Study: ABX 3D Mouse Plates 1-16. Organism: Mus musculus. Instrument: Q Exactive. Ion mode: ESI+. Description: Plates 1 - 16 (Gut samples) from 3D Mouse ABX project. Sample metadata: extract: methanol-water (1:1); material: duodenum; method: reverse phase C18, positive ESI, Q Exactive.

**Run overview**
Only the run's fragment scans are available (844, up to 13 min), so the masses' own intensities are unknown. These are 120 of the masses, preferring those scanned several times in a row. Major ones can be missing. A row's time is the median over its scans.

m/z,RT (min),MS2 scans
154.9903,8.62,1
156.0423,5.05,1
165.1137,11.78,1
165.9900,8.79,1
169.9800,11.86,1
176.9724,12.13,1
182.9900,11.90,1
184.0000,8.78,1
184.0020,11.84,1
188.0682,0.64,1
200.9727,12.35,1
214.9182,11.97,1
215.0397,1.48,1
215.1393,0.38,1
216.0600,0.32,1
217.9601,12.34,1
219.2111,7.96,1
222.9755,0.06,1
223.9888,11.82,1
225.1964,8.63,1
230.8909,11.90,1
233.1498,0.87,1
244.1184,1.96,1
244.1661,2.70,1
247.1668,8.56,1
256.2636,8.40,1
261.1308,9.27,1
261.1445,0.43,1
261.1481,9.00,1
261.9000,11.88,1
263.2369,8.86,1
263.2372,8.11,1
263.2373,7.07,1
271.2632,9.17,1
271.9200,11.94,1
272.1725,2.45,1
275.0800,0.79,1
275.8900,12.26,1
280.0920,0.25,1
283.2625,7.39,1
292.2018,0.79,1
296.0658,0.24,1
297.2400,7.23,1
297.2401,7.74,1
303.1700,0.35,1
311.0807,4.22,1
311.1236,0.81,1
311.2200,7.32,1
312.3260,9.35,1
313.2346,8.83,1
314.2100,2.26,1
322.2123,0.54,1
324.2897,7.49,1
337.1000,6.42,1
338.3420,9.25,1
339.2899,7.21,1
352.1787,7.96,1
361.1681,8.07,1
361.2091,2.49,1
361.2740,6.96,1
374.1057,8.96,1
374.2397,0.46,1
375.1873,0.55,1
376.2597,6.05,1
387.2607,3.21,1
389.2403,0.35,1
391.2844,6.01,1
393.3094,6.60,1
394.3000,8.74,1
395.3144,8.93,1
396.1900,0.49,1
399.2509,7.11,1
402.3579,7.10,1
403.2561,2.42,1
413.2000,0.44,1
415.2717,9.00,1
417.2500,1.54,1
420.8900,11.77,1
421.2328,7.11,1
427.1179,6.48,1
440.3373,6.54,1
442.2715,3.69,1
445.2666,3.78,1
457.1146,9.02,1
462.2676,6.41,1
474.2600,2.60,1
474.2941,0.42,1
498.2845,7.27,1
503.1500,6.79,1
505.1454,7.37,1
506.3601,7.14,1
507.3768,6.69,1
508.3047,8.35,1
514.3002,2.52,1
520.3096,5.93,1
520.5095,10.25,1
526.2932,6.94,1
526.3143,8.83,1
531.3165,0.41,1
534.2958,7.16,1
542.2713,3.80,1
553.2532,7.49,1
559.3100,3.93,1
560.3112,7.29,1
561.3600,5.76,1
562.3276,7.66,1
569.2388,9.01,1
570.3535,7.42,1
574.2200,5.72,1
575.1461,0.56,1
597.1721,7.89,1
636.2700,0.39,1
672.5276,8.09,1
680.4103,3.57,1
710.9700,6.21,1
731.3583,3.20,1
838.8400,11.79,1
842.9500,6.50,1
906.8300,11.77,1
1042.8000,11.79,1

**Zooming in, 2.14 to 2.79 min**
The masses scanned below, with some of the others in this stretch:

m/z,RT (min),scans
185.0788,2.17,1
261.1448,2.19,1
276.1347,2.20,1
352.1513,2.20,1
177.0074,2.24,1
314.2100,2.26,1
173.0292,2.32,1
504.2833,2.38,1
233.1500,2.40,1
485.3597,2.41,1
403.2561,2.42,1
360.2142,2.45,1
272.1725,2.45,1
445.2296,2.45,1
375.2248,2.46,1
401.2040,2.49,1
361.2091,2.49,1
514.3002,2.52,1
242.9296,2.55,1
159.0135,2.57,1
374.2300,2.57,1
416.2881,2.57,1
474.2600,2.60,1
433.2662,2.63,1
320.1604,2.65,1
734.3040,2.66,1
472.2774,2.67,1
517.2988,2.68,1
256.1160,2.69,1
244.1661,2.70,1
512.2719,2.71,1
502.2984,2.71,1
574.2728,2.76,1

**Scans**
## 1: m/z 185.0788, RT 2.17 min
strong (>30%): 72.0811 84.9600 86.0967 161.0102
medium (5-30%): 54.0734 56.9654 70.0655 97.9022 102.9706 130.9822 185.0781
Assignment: Ion formula probably C5H9N6O2+. Possibly formed in the source. Some main peaks are unassigned, so the spectrum may be mixed.

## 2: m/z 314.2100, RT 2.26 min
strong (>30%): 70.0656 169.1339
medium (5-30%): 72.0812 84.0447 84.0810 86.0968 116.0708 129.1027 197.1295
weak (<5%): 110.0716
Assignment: Fragments with one fitting formula: 116.0708 C5H10NO2+, 86.0968 C5H12N+, 84.0810 C5H10N+, 84.0447 C4H6NO+, 72.0812 C4H10N+, 70.0656 C4H8N+.

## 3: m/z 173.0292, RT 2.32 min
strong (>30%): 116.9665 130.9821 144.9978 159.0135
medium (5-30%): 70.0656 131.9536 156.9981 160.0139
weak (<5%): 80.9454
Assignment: Probably not a sample metabolite as such: magnesium adduct ion, MgC4H6N4ONa+. Estimated probability 0.83.

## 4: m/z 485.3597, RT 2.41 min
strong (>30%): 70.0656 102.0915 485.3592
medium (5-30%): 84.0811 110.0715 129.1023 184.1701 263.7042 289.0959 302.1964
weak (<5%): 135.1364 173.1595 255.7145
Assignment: [M+H]+ of C26H48N2O6; a weak lead is CC1(C)CC(OC(=O)CCC(=O)OC2CC(C)(C)N(CCO)C(C)(C)C2)CC(C)(C)N1CCO or something close to it. Estimated probability 0.52.
Possible structures for C26H48N2O6 [M+H]+ (probability): CC1(C)CC(OC(=O)CCC(=O)OC2CC(C)(C)N(CCO)C(C)(C)C2)CC(C)(C)N1CCO: 38% | CCON1C(C)(C)CC(OC(=O)CCC(=O)OC2CC(C)(C)N(OCC)C(C)(C)C2)CC1(C)C: 4% | other: 58%
Peaks: 70.0656 C4H8N+ | 84.0811 C5H10N+ | 102.0915 C5H12NO+ | 129.1023 C6H13N2O+ | 184.1701 C11H22NO+ | 302.1964 C15H28NO5+ (C11H21NO lost) | 485.3592 C26H49N2O6+ precursor

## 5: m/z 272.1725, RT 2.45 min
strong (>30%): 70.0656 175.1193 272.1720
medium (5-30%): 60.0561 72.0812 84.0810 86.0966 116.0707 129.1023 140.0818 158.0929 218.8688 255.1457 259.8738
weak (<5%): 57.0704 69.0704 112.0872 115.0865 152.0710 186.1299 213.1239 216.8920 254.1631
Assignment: C11H22N5O3+; most likely C11H21N5O3 as [M+H]+. No structure assigned. Estimated probability 0.98. Class: Carboxylic acids and derivatives.
Possible structures for C11H21N5O3 [M+H]+ (probability): NC(N)=NCCCC(N)C(=O)OC(=O)C1CCCN1: 17% | NC(N)=NCCCC(N)C(=O)N1CCCC1C(=O)O: 8% | Prolylarginine, N=C(N)NCCCC(NC(=O)C1CCCN1)C(=O)O: 3% | other: 72%
Peaks: 57.0704 C4H9+ | 69.0704 C5H9+ | 70.0656 C4H8N+ | 72.0812 C4H10N+ | 84.0810 C5H10N+ (C6H12N4O3 lost) | 86.0966 C5H12N+ (C6H10N4O3 lost) | 112.0872 C5H10N3+ (C6H12N2O3 lost) | 115.0865 C5H11N2O+ (C6H11N3O2 lost) | 116.0707 C5H10NO2+ (C6H12N4O lost) | 129.1023 C6H13N2O+ (C5H9N3O2 lost) | 140.0818 C6H10N3O+ (C5H12N2O2 lost) | 152.0710 C8H10NO2+ (C3H12N4O lost) | 158.0929 C6H12N3O2+ (C5H10N2O lost) | 175.1193 C6H15N4O2+ (C5H7NO lost) | 213.1239 C10H17N2O3+ (CH5N3 lost) | 255.1457 C11H19N4O3+ (NH3 lost) | 272.1720 C11H22N5O3+ precursor

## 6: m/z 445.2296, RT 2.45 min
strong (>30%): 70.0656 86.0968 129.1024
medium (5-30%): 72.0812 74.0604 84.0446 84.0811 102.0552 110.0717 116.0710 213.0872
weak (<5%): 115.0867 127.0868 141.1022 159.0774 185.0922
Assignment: Fragments with one fitting formula: 129.1024 C6H13N2O+, 116.0710 C5H10NO2+, 110.0717 C5H8N3+, 102.0552 C4H8NO2+, 86.0968 C5H12N+, 84.0811 C5H10N+, 84.0446 C4H6NO+, 74.0604 C3H8NO+, 72.0812 C4H10N+, 70.0656 C4H8N+. Candidate ion formulas, none certain: C19H33N4O8+, score 0.47.

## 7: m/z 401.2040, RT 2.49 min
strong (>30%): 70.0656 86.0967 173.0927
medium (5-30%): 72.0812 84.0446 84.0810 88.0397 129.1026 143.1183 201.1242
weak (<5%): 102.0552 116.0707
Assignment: C17H29N4O7+; most likely C17H28N4O7 as [M+H]+. No structure assigned. Estimated probability 0.98. Class: Polypeptides.
Possible structures for C17H28N4O7 [M+H]+ (probability): CC(C)CC(N)C(=O)NC(CC(=O)O)C(=O)N1CCCC1C(=O)NCC(=O)O (in silico): 5% | CC(C)CC(NC(=O)C(N)CC(=O)O)C(=O)N1CCCC1C(=O)NCC(=O)O (in silico): 4% | CCC(C)C(NC(=O)C(N)CC(=O)O)C(=O)N1CCCC1C(=O)NCC(=O)O (in silico): 3% | other: 88%
Peaks: 70.0656 C4H8N+ | 72.0812 C4H10N+ | 84.0446 C4H6NO+ | 84.0810 C5H10N+ | 86.0967 C5H12N+ | 88.0397 C3H6NO2+ | 102.0552 C4H8NO2+ | 116.0707 C5H10NO2+ | 129.1026 C6H13N2O+ | 143.1183 C7H15N2O+ | 173.0927 C7H13N2O3+ | 201.1242 C9H17N2O3+

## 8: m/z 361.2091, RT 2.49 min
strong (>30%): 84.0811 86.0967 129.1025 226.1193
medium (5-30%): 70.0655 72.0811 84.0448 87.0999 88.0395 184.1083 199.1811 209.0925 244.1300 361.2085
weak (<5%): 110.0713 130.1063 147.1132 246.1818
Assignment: [M+H]+ of C15H28N4O6; a weak lead is Asp-Lys-Val, CC(C)C(NC(=O)C(CCCCN)NC(=O)C(N)CC(=O)O)C(=O)O or something close to it. Estimated probability 0.52. Class: Polypeptides.
Possible structures for C15H28N4O6 [M+H]+ (probability): Asp-Lys-Val, CC(C)C(NC(=O)C(CCCCN)NC(=O)C(N)CC(=O)O)C(=O)O: 36% | Lys-Asp-Val, CC(C)C(NC(=O)C(CC(=O)O)NC(=O)C(N)CCCCN)C(=O)O: 3% | other: 61%
Peaks: 70.0655 C4H8N+ | 72.0811 C4H10N+ | 84.0448 C4H6NO+ | 84.0811 C5H10N+ | 86.0967 C5H12N+ | 88.0395 C3H6NO2+ | 110.0713 C5H8N3+ | 129.1025 C6H13N2O+ | 147.1132 C6H15N2O2+ | 184.1083 C8H14N3O2+ (C7H15NO4 lost) | 199.1811 C11H23N2O+ (C4H6N2O5 lost) | 226.1193 C10H16N3O3+ (C5H13NO3 lost) | 244.1300 C10H18N3O4+ (C5H11NO2 lost) | 246.1818 C11H24N3O3+ (C4H5NO3 lost) | 361.2085 C15H29N4O6+ precursor

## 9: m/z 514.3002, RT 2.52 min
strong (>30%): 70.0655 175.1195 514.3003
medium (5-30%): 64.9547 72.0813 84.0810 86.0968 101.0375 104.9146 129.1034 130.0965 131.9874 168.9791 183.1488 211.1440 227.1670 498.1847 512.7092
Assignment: Ion formula probably C25H41N5NaO5+. This ion alone may not settle the call. Estimated probability 0.80.
Peaks: 70.0655 C4H8N+ | 72.0813 C4H10N+ | 84.0810 C5H10N+ | 86.0968 C5H12N+ | 129.1034 C6H13N2O+ | 175.1195 C6H15N4O2+ | 183.1488 C10H19N2O+ | 211.1440 C11H19N2O2+ | 514.3003 C25H41N5NaO5+ precursor

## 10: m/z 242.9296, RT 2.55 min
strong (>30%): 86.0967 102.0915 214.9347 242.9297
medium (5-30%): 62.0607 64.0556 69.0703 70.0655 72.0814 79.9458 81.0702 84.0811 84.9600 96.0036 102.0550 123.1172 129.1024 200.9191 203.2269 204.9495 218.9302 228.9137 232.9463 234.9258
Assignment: Mass differences fit CO to 214.9347, C2H2O to 200.9191.

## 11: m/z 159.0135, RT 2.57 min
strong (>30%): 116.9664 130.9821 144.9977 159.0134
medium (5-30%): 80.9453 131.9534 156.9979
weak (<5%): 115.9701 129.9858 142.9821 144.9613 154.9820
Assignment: Reads as inorganic or metal-containing ion. Estimated probability 0.80.

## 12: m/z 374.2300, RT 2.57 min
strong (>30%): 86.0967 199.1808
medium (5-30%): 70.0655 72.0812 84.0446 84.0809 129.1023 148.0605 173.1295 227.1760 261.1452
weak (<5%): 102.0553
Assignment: [M+H]+ of C17H31N3O6; a weak lead is Ile-Ile-Glu, CCC(C)C(N)C(=O)NC(C(=O)NC(CCC(=O)O)C(=O)O)C(C)CC or something close to it. Estimated probability 0.51.
Possible structures for C17H31N3O6 [M+H]+ (probability): Ile-Ile-Glu, CCC(C)C(N)C(=O)NC(C(=O)NC(CCC(=O)O)C(=O)O)C(C)CC: 16% | Leu-Leu-Glu, CC(C)CC(N)C(=O)NC(CC(C)C)C(=O)NC(CCC(=O)O)C(=O)O: 10% | Ile-Leu-Glu, CCC(C)C(N)C(=O)NC(CC(C)C)C(=O)NC(CCC(=O)O)C(=O)O: 7% | Leu-Ile-Glu, CCC(C)C(NC(=O)C(N)CC(C)C)C(=O)NC(CCC(=O)O)C(=O)O: 5% | other: 62%
Peaks: 70.0655 C4H8N+ | 72.0812 C4H10N+ | 84.0446 C4H6NO+ | 84.0809 C5H10N+ | 86.0967 C5H12N+ | 102.0553 C4H8NO2+ | 129.1023 C6H13N2O+ | 148.0605 C5H10NO4+ | 173.1295 C8H17N2O2+ | 199.1808 C11H23N2O+ (C6H9NO5 lost) | 227.1760 C12H23N2O2+ (C5H9NO4 lost) | 261.1452 C11H21N2O5+ (C6H11NO lost)

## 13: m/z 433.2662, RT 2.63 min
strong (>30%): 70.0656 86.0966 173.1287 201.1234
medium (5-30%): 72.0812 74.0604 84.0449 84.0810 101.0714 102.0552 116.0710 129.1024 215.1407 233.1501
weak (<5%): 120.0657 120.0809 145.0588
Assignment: C19H37N4O7+; most likely C19H36N4O7 as [M+H]+. No structure assigned. Estimated probability 0.96.
Possible structures for C19H36N4O7 [M+H]+ (probability): CC(C)CC(NC(=O)C(NC(=O)C(N)C(C)O)C(C)C)C(=O)NC(C(=O)O)C(C)O (in silico): 8% | CCC(C)C(NC(=O)C(NC(=O)C(N)C(C)O)C(C)C)C(=O)NC(C(=O)O)C(C)O (in silico): 3% | other: 89%
Peaks: 70.0656 C4H8N+ | 72.0812 C4H10N+ | 74.0604 C3H8NO+ | 84.0449 C4H6NO+ | 84.0810 C5H10N+ | 86.0966 C5H12N+ | 101.0714 C4H9N2O+ | 102.0552 C4H8NO2+ | 116.0710 C5H10NO2+ | 120.0657 C4H10NO3+ | 120.0809 C8H10N+ | 129.1024 C6H13N2O+ | 173.1287 C8H17N2O2+ | 201.1234 C9H17N2O3+ | 233.1501 C10H21N2O4+

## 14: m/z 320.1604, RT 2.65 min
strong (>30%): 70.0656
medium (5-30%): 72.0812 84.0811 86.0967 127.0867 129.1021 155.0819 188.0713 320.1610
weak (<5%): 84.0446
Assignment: [M+H]+ of C16H21N3O4; a weak lead is Pro-Gly-Phe, O=C(CNC(=O)C1CCCN1)NC(Cc1ccccc1)C(=O)O or something close to it. Estimated probability 0.65.
Peaks: 70.0656 C4H8N+ | 72.0812 C4H10N+ | 84.0446 C4H6NO+ | 84.0811 C5H10N+ | 86.0967 C5H12N+ | 127.0867 C6H11N2O+ (C10H11NO3 lost) | 129.1021 C6H13N2O+ (C10H9NO3 lost) | 155.0819 C7H11N2O2+ (C9H11NO2 lost) | 188.0713 C11H10NO2+ (C5H12N2O2 lost) | 320.1610 C16H22N3O4+ precursor

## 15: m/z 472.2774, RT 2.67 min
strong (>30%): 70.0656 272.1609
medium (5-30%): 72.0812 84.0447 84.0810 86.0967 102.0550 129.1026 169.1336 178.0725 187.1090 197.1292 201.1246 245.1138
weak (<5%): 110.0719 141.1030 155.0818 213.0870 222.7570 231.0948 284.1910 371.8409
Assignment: C21H38N5O7+; most likely C21H37N5O7 as [M+H]+. No structure assigned. Estimated probability 0.97. Class: Polypeptides.
Peaks: 70.0656 C4H8N+ | 72.0812 C4H10N+ | 84.0447 C4H6NO+ | 84.0810 C5H10N+ | 86.0967 C5H12N+ | 102.0550 C4H8NO2+ | 110.0719 C5H8N3+ | 129.1026 C6H13N2O+ | 141.1030 C7H13N2O+ | 155.0818 C7H11N2O2+ | 169.1336 C9H17N2O+ | 178.0725 C7H8N5O+ | 187.1090 C8H15N2O3+ | 197.1292 C10H17N2O2+ | 201.1246 C9H17N2O3+ | 213.0870 C9H13N2O4+ | 231.0948 C4H15N4O7+ | 245.1138 C10H17N2O5+ | 272.1609 C12H22N3O4+

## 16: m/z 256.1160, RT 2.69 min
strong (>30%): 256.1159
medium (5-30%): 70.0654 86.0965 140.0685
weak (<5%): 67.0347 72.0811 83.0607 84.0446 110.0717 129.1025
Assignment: C10H19NNaO5+; most likely C10H19NO5 as [M+Na]+. No structure assigned. Estimated probability 0.79.
Peaks: 70.0654 C4H8N+ (C6H11NaO5 lost) | 72.0811 C4H10N+ (C6H9NaO5 lost) | 84.0446 C4H6NO+ (C6H13NaO4 lost) | 86.0965 C5H12N+ (C5H7NaO5 lost) | 140.0685 C5H11NNaO2+ (C5H8O3 lost) | 256.1159 C10H19NNaO5+ precursor

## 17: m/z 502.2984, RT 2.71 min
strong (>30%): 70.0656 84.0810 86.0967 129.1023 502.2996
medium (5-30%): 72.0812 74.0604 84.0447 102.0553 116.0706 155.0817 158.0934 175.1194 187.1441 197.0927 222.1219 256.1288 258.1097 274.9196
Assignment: Ion formula C21H40N7O7+; adduct and structure open. Estimated probability 0.95. Class: Carboxylic acids and derivatives.
Peaks: 70.0656 C4H8N+ | 72.0812 C4H10N+ | 74.0604 C3H8NO+ | 84.0447 C4H6NO+ | 84.0810 C5H10N+ | 86.0967 C5H12N+ | 102.0553 C4H8NO2+ | 116.0706 C5H10NO2+ | 129.1023 C6H13N2O+ | 155.0817 C7H11N2O2+ | 158.0934 C6H12N3O2+ | 175.1194 C6H15N4O2+ | 187.1441 C9H19N2O2+ | 197.0927 C9H13N2O3+ | 256.1288 C11H18N3O4+ | 502.2996 C21H40N7O7+ precursor

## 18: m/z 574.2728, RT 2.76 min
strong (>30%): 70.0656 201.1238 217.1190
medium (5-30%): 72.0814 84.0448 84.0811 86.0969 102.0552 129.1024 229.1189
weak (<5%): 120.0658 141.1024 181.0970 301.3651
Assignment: Ion formula C24H40N5O11+; adduct and structure open. Estimated probability 0.91. Class: Polypeptides.
Peaks: 70.0656 C4H8N+ | 72.0814 C4H10N+ | 84.0448 C4H6NO+ | 84.0811 C5H10N+ | 86.0969 C5H12N+ | 102.0552 C4H8NO2+ | 120.0658 C4H10NO3+ | 129.1024 C6H13N2O+ | 141.1024 C7H13N2O+ | 181.0970 C9H13N2O2+ | 201.1238 C9H17N2O3+ | 217.1190 C9H17N2O4+ | 229.1189 C10H17N2O4+

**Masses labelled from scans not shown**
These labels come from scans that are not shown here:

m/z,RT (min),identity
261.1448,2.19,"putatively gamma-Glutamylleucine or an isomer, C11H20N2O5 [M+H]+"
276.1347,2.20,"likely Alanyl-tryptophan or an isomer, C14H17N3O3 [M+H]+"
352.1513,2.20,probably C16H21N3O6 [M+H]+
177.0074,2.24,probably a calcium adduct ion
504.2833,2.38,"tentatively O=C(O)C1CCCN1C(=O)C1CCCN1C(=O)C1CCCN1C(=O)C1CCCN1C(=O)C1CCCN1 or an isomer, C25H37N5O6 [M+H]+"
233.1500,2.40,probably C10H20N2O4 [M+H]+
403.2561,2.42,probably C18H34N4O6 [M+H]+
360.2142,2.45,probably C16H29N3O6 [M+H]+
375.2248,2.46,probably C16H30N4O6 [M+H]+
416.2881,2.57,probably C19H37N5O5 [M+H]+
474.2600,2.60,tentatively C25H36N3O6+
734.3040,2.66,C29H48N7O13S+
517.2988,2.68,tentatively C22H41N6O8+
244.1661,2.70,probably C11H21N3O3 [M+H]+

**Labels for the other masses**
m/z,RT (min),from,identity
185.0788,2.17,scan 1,tentatively C5H9N6O2+ (the spectrum may be mixed)
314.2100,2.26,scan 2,no label
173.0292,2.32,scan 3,probably a magnesium adduct ion
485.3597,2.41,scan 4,"tentatively CC1(C)CC(OC(=O)CCC(=O)OC2CC(C)(C)N(CCO)C(C)(C)C2)CC(C)(C)N1CCO or an isomer, C26H48N2O6 [M+H]+, usually a lab contaminant"
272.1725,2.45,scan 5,probably C11H21N5O3 [M+H]+
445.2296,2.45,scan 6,no label
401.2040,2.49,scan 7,probably C17H28N4O7 [M+H]+
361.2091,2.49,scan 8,"tentatively Asp-Lys-Val or an isomer, C15H28N4O6 [M+H]+"
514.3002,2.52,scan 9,tentatively C25H41N5NaO5+
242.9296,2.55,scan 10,no label
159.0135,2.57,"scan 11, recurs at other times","probably an inorganic or metal-containing ion (perhaps background, or a peak's tail)"
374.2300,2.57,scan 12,"tentatively Ile-Ile-Glu or an isomer, C17H31N3O6 [M+H]+"
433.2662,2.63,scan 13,probably C19H36N4O7 [M+H]+
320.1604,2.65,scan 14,"tentatively Pro-Gly-Phe or an isomer, C16H21N3O4 [M+H]+"
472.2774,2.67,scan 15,probably C21H37N5O7 [M+H]+
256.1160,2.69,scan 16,probably C10H19NO5 [M+Na]+
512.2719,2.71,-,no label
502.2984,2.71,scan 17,C21H40N7O7+
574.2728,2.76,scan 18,C24H40N5O11+